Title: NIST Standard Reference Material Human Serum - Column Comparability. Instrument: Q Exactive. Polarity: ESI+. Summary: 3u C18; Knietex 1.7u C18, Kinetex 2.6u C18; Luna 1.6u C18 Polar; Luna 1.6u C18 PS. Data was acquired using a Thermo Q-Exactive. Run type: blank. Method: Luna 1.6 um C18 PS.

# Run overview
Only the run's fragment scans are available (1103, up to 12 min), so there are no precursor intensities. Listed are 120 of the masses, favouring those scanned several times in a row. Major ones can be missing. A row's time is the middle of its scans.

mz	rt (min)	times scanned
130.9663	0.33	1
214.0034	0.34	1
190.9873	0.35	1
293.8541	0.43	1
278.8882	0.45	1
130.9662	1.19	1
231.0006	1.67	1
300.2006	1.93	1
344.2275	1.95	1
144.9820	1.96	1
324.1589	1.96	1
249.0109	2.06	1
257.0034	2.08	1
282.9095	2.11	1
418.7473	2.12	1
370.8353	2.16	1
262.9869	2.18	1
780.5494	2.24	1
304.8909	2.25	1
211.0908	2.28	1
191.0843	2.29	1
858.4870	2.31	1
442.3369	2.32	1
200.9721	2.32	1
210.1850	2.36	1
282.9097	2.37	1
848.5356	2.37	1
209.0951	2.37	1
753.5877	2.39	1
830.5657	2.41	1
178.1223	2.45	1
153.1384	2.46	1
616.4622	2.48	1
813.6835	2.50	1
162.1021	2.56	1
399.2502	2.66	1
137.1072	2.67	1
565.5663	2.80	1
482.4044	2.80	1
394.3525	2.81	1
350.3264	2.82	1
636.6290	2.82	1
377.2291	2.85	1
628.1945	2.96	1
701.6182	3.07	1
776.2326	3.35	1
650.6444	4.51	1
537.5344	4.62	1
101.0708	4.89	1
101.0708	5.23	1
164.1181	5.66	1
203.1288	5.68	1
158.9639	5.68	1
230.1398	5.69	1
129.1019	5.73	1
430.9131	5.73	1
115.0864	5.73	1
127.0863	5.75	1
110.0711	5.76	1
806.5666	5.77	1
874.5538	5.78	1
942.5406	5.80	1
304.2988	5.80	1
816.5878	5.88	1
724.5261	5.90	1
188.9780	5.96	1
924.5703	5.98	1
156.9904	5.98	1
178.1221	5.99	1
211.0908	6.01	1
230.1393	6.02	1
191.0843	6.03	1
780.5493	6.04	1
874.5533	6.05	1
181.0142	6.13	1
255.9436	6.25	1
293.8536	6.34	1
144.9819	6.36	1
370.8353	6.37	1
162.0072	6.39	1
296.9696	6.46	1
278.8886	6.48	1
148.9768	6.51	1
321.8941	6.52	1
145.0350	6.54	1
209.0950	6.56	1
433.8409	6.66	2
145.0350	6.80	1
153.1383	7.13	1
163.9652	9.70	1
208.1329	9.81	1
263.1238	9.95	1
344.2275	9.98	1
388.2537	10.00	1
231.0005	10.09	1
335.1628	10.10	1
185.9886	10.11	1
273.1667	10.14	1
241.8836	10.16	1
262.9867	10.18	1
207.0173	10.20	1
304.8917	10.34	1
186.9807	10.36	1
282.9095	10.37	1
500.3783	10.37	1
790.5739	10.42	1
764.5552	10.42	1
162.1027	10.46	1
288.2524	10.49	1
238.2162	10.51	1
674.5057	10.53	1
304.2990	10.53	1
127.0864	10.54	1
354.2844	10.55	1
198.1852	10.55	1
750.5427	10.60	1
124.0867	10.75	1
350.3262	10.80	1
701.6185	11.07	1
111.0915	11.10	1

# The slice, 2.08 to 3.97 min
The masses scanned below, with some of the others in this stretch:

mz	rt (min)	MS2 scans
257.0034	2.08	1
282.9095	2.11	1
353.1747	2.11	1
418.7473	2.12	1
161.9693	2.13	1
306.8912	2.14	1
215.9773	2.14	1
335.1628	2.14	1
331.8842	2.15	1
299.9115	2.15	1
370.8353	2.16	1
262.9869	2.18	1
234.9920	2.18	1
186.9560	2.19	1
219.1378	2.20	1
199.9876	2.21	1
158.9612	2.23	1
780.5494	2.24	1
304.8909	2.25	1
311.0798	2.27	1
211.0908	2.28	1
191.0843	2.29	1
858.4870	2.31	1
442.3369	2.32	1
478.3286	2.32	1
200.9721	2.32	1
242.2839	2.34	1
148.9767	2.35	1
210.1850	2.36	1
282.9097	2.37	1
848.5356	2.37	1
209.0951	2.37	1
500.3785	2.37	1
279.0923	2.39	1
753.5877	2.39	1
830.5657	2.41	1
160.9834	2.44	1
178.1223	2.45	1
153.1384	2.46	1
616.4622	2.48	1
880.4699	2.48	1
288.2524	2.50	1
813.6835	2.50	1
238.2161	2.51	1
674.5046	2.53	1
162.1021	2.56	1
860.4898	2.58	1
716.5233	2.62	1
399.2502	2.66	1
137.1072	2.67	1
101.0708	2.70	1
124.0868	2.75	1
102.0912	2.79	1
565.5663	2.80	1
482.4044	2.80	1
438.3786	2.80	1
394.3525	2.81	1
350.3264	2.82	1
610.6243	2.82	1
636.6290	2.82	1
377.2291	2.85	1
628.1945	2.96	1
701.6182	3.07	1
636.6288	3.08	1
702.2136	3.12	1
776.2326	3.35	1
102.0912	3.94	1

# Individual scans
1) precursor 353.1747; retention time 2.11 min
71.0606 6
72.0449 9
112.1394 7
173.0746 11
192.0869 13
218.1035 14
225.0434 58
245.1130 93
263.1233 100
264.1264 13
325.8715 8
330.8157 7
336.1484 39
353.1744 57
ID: Precursor loses NH3 to 336.1484.

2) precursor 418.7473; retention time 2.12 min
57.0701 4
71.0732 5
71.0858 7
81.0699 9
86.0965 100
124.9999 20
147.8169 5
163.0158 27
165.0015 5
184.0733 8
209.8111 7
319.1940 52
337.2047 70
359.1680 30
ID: No annotation.

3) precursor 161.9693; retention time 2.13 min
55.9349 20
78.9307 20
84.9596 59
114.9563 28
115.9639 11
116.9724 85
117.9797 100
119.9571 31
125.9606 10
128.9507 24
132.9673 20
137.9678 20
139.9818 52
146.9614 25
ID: Reads as inorganic or metal-containing ion. Confidence 0.80.

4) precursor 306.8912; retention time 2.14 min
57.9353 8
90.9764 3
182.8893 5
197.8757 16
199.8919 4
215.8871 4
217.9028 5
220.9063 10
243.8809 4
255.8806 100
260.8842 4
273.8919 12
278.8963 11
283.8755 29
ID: Reads as inorganic or metal-containing ion. Confidence 0.80.

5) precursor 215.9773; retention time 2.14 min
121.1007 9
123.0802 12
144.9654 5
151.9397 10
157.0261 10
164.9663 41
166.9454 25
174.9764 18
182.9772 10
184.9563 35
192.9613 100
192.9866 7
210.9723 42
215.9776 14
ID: Reads as inorganic or metal-containing ion. Confidence 0.80.

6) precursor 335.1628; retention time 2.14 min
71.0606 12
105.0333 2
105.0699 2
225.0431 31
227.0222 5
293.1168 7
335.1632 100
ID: Reads as siloxane background ion. Confidence 0.95.

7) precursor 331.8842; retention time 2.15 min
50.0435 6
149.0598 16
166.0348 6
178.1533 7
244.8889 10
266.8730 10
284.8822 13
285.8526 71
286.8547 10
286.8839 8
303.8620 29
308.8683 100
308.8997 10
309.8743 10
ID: Reads as inorganic or metal-containing ion. Confidence 0.80.

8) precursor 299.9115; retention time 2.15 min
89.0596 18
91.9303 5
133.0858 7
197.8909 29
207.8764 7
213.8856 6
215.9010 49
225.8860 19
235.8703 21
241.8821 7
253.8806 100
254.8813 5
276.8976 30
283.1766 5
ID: Reads as inorganic or metal-containing ion. Confidence 0.80.

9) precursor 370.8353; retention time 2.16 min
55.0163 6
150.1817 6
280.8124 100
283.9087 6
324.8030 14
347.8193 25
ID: Reads as inorganic or metal-containing ion. Confidence 0.80.

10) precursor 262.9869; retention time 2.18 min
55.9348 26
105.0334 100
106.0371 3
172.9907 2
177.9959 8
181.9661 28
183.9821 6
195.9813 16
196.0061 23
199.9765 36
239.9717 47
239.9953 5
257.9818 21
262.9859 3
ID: Reads as inorganic or metal-containing ion. Confidence 0.80.

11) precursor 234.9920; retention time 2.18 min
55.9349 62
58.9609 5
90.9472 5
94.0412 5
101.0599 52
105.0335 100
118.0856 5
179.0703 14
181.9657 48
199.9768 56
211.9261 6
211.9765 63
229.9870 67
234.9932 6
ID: Reads as inorganic or metal-containing ion. Confidence 0.80.

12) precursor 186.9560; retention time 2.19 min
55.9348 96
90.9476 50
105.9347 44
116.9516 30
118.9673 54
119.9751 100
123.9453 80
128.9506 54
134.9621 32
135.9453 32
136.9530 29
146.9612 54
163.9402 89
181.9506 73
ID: Reads as inorganic or metal-containing ion. Confidence 0.80.

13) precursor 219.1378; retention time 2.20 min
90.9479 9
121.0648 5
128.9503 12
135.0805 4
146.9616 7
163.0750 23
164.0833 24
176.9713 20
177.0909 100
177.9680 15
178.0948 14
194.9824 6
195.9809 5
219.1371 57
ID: Best ion formula, uncertain: C14H19O2+. This spectrum alone may not be enough to confirm it. Confidence 0.83.
Peak assignments:
  121.0648: C8H9O+ (loss of C6H10O)
  163.0750: C10H11O2+ (loss of C4H8)
  164.0833: C10H12O2+•
  177.0909: C11H13O2+ (loss of C3H6)
  219.1371: C14H19O2+ precursor
Ranked candidates for C14H18O2 [M+H]+:
  0.17 2,2,7,7-tetramethyl-3,6-dihydrofuro[3,2-g][1]benzofuran, CC1(C)Cc2ccc3c(c2O1)OC(C)(C)C3
  0.12 2,2-dimethyl-7-(2-methylprop-2-enoxy)-3H-1-benzofuran, C=C(C)COc1cccc2c1OC(C)(C)C2
  0.71 none of these

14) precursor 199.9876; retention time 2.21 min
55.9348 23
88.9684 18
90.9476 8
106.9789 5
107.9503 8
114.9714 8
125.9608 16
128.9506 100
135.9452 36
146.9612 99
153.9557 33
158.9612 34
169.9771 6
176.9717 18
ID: Reads as inorganic or metal-containing ion. Confidence 0.80.

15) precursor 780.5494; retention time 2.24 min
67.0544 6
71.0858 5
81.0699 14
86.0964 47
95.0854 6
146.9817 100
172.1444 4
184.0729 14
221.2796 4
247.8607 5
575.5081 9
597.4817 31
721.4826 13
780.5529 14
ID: Ion C42H80NNaO8P+, likely [M+Na]+ of C42H80NO8P; structure open. Confidence 0.97. Class: Glycerophospholipids.
Peak assignments:
  67.0544: C5H7+
  71.0858: C5H11+
  81.0699: C6H9+
  86.0964: C5H12N+
  95.0854: C7H11+
  146.9817: C2H5NaO4P+
  780.5529: C42H80NNaO8P+ precursor

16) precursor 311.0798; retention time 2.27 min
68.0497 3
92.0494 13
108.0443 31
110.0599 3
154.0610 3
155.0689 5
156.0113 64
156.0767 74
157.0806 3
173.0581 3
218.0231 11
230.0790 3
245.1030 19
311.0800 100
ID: Neutral formula C12H14N4O4S ([M+H]+); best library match Sulfadimethoxine, SMILES COc1cc(NS(=O)(=O)c2ccc(N)cc2)nc(OC)n1.
Peak assignments:
  92.0494: C6H6N+ (piece *c1ccc(N)cc1)
  108.0443: C6H6NO+
  110.0599: C6H8NO+
  154.0610: C6H8N3O2+ (piece *Nc1cc(OC)nc(OC)n1)
  156.0113: C6H6NO2S+ (piece *S(=O)(=O)c1ccc(N)cc1)
  156.0767: C6H10N3O2+ (piece *Nc1cc(OC)nc(OC)n1)
  218.0231: C6H8N3O4S+ (piece *S(=O)(=O)Nc1cc(OC)nc(OC)n1)
  245.1030: C12H13N4O2+ (loss of H2O2S)
  311.0800: C12H15N4O4S+ precursor

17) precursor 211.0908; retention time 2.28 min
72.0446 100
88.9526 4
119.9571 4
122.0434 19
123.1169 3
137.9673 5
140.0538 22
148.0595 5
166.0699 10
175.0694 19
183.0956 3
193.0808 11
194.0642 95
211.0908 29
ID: Precursor loses NH3 to 194.0642, H2O to 193.0808, 2 H2O to 175.0694, CH3NO to 166.0699.

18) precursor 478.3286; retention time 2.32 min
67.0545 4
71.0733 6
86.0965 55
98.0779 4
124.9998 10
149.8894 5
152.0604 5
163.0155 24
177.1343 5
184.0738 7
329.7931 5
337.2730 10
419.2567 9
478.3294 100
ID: Ion formula C24H49NO6P+; adduct and structure open. Confidence 0.98. Class: Glycerophospholipids.
Peak assignments:
  67.0545: C5H7+
  86.0965: C5H12N+
  124.9998: C2H6O4P+
  163.0155: C5H8O4P+
  184.0738: C5H15NO4P+
  337.2730: C21H37O3+
  419.2567: C21H40O6P+ (loss of C3H9N)
  478.3294: C24H49NO6P+ precursor

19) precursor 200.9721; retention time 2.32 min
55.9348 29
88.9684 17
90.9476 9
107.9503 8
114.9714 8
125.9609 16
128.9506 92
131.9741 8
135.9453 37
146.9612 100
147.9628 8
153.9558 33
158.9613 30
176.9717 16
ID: Reads as inorganic or metal-containing ion. Confidence 0.80.

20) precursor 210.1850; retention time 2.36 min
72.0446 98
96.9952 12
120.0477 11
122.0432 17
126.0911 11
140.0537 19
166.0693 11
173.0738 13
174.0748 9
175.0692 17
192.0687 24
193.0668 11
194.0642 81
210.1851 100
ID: Best ion formula, uncertain: C13H24NO+.

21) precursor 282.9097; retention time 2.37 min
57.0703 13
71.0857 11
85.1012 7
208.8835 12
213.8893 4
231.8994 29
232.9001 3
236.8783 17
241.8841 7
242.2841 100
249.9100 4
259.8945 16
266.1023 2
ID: No confident match or formula.

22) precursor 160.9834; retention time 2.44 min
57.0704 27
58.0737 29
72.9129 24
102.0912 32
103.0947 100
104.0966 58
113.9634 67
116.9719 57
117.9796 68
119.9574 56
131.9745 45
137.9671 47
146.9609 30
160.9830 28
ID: No annotation.

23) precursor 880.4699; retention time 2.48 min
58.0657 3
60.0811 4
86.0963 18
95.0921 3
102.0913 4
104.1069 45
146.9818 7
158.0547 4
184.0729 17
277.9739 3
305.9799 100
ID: Not annotated.

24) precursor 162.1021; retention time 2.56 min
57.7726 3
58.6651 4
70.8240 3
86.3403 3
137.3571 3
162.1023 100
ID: Best ion formula, uncertain: C9H12N3+. This scan alone may not settle the call.

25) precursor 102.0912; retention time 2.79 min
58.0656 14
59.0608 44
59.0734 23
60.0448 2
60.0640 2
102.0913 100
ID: Ion formula C5H12NO+; adduct and structure open.

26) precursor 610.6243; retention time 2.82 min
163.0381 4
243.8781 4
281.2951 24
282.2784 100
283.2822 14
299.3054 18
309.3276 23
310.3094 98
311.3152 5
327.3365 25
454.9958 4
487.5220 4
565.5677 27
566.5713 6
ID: Precursor loses C2H7N to 565.5677. Ranked ion formulas (unconfirmed): C38H80N3O2+ 0.81. Top candidate: [M+H]+ of C38H79N3O2. Under C38H80N3O2+: fragments: 565.5677 C36H73N2O2+, 327.3365 C20H43N2O+, 310.3094 C20H40NO+, 309.3276 C20H41N2+, 299.3054 C18H39N2O+, 282.2784 C18H36NO+, 281.2951 C18H37N2+.

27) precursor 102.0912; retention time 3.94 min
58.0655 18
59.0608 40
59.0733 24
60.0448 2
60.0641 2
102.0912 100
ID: Ion formula C5H12NO+; adduct and structure open. Confidence 1.00.
Peak assignments:
  58.0655: C3H8N+ (loss of C2H4O)
  60.0448: C2H6NO+ (loss of C3H6)
  102.0912: C5H12NO+ precursor

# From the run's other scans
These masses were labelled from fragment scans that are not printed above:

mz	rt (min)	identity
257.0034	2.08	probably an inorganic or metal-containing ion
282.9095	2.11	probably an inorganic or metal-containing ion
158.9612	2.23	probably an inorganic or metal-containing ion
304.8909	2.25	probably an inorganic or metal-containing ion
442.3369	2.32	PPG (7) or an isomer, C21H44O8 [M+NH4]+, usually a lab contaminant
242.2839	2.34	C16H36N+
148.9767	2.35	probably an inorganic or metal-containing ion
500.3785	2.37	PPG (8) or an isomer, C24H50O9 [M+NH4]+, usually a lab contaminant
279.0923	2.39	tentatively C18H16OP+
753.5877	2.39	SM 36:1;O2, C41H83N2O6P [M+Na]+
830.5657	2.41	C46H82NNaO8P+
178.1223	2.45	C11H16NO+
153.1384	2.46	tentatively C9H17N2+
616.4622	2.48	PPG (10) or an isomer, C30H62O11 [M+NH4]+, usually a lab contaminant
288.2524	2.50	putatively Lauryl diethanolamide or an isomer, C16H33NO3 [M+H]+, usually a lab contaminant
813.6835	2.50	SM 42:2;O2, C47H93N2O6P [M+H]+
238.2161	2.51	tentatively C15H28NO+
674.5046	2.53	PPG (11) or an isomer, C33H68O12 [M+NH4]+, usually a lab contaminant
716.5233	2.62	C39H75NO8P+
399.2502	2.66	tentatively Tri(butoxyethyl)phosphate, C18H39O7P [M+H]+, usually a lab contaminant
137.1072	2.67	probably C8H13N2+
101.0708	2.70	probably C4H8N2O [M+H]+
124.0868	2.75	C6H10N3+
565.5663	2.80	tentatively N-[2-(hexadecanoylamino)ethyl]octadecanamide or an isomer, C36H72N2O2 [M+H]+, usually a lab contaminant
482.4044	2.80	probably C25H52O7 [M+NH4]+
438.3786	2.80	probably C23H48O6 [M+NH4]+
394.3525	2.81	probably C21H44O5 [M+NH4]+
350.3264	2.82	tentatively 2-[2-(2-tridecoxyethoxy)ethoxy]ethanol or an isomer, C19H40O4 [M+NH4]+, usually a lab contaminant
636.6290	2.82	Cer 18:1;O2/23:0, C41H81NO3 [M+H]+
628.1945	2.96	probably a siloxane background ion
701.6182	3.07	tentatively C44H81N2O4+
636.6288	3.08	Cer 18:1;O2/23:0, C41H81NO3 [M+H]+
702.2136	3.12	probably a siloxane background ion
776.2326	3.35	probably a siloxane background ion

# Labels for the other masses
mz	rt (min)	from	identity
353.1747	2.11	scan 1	no label
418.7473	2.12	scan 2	no label
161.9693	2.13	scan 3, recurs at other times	probably an inorganic or metal-containing ion (perhaps background, or a peak's tail)
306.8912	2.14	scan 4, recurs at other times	probably an inorganic or metal-containing ion (perhaps background, or a peak's tail)
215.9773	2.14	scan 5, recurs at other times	probably an inorganic or metal-containing ion (perhaps background, or a peak's tail)
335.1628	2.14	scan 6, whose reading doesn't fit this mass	no label
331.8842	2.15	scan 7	probably an inorganic or metal-containing ion
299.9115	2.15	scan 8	probably an inorganic or metal-containing ion
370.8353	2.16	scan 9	probably an inorganic or metal-containing ion
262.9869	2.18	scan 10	probably an inorganic or metal-containing ion
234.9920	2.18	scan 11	probably an inorganic or metal-containing ion
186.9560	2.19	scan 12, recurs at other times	probably an inorganic or metal-containing ion (perhaps background, or a peak's tail)
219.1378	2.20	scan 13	tentatively C14H19O2+
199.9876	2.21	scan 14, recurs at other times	probably an inorganic or metal-containing ion (perhaps background, or a peak's tail)
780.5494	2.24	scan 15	probably C42H80NO8P [M+Na]+
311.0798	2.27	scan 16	putatively Sulfadimethoxine, C12H14N4O4S [M+H]+, often an added standard
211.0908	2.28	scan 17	no label
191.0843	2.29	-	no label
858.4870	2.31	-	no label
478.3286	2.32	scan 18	C24H49NO6P+
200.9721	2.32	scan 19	probably an inorganic or metal-containing ion
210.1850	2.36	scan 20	tentatively C13H24NO+
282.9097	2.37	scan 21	no label
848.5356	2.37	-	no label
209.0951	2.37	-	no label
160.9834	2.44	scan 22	no label
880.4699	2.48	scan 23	no label
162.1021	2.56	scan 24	tentatively C9H12N3+
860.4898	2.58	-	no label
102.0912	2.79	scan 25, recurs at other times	probably C5H12NO+ (perhaps background, or a peak's tail)
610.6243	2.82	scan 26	no label
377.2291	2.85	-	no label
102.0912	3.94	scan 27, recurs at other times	C5H12NO+ (perhaps background, or a peak's tail)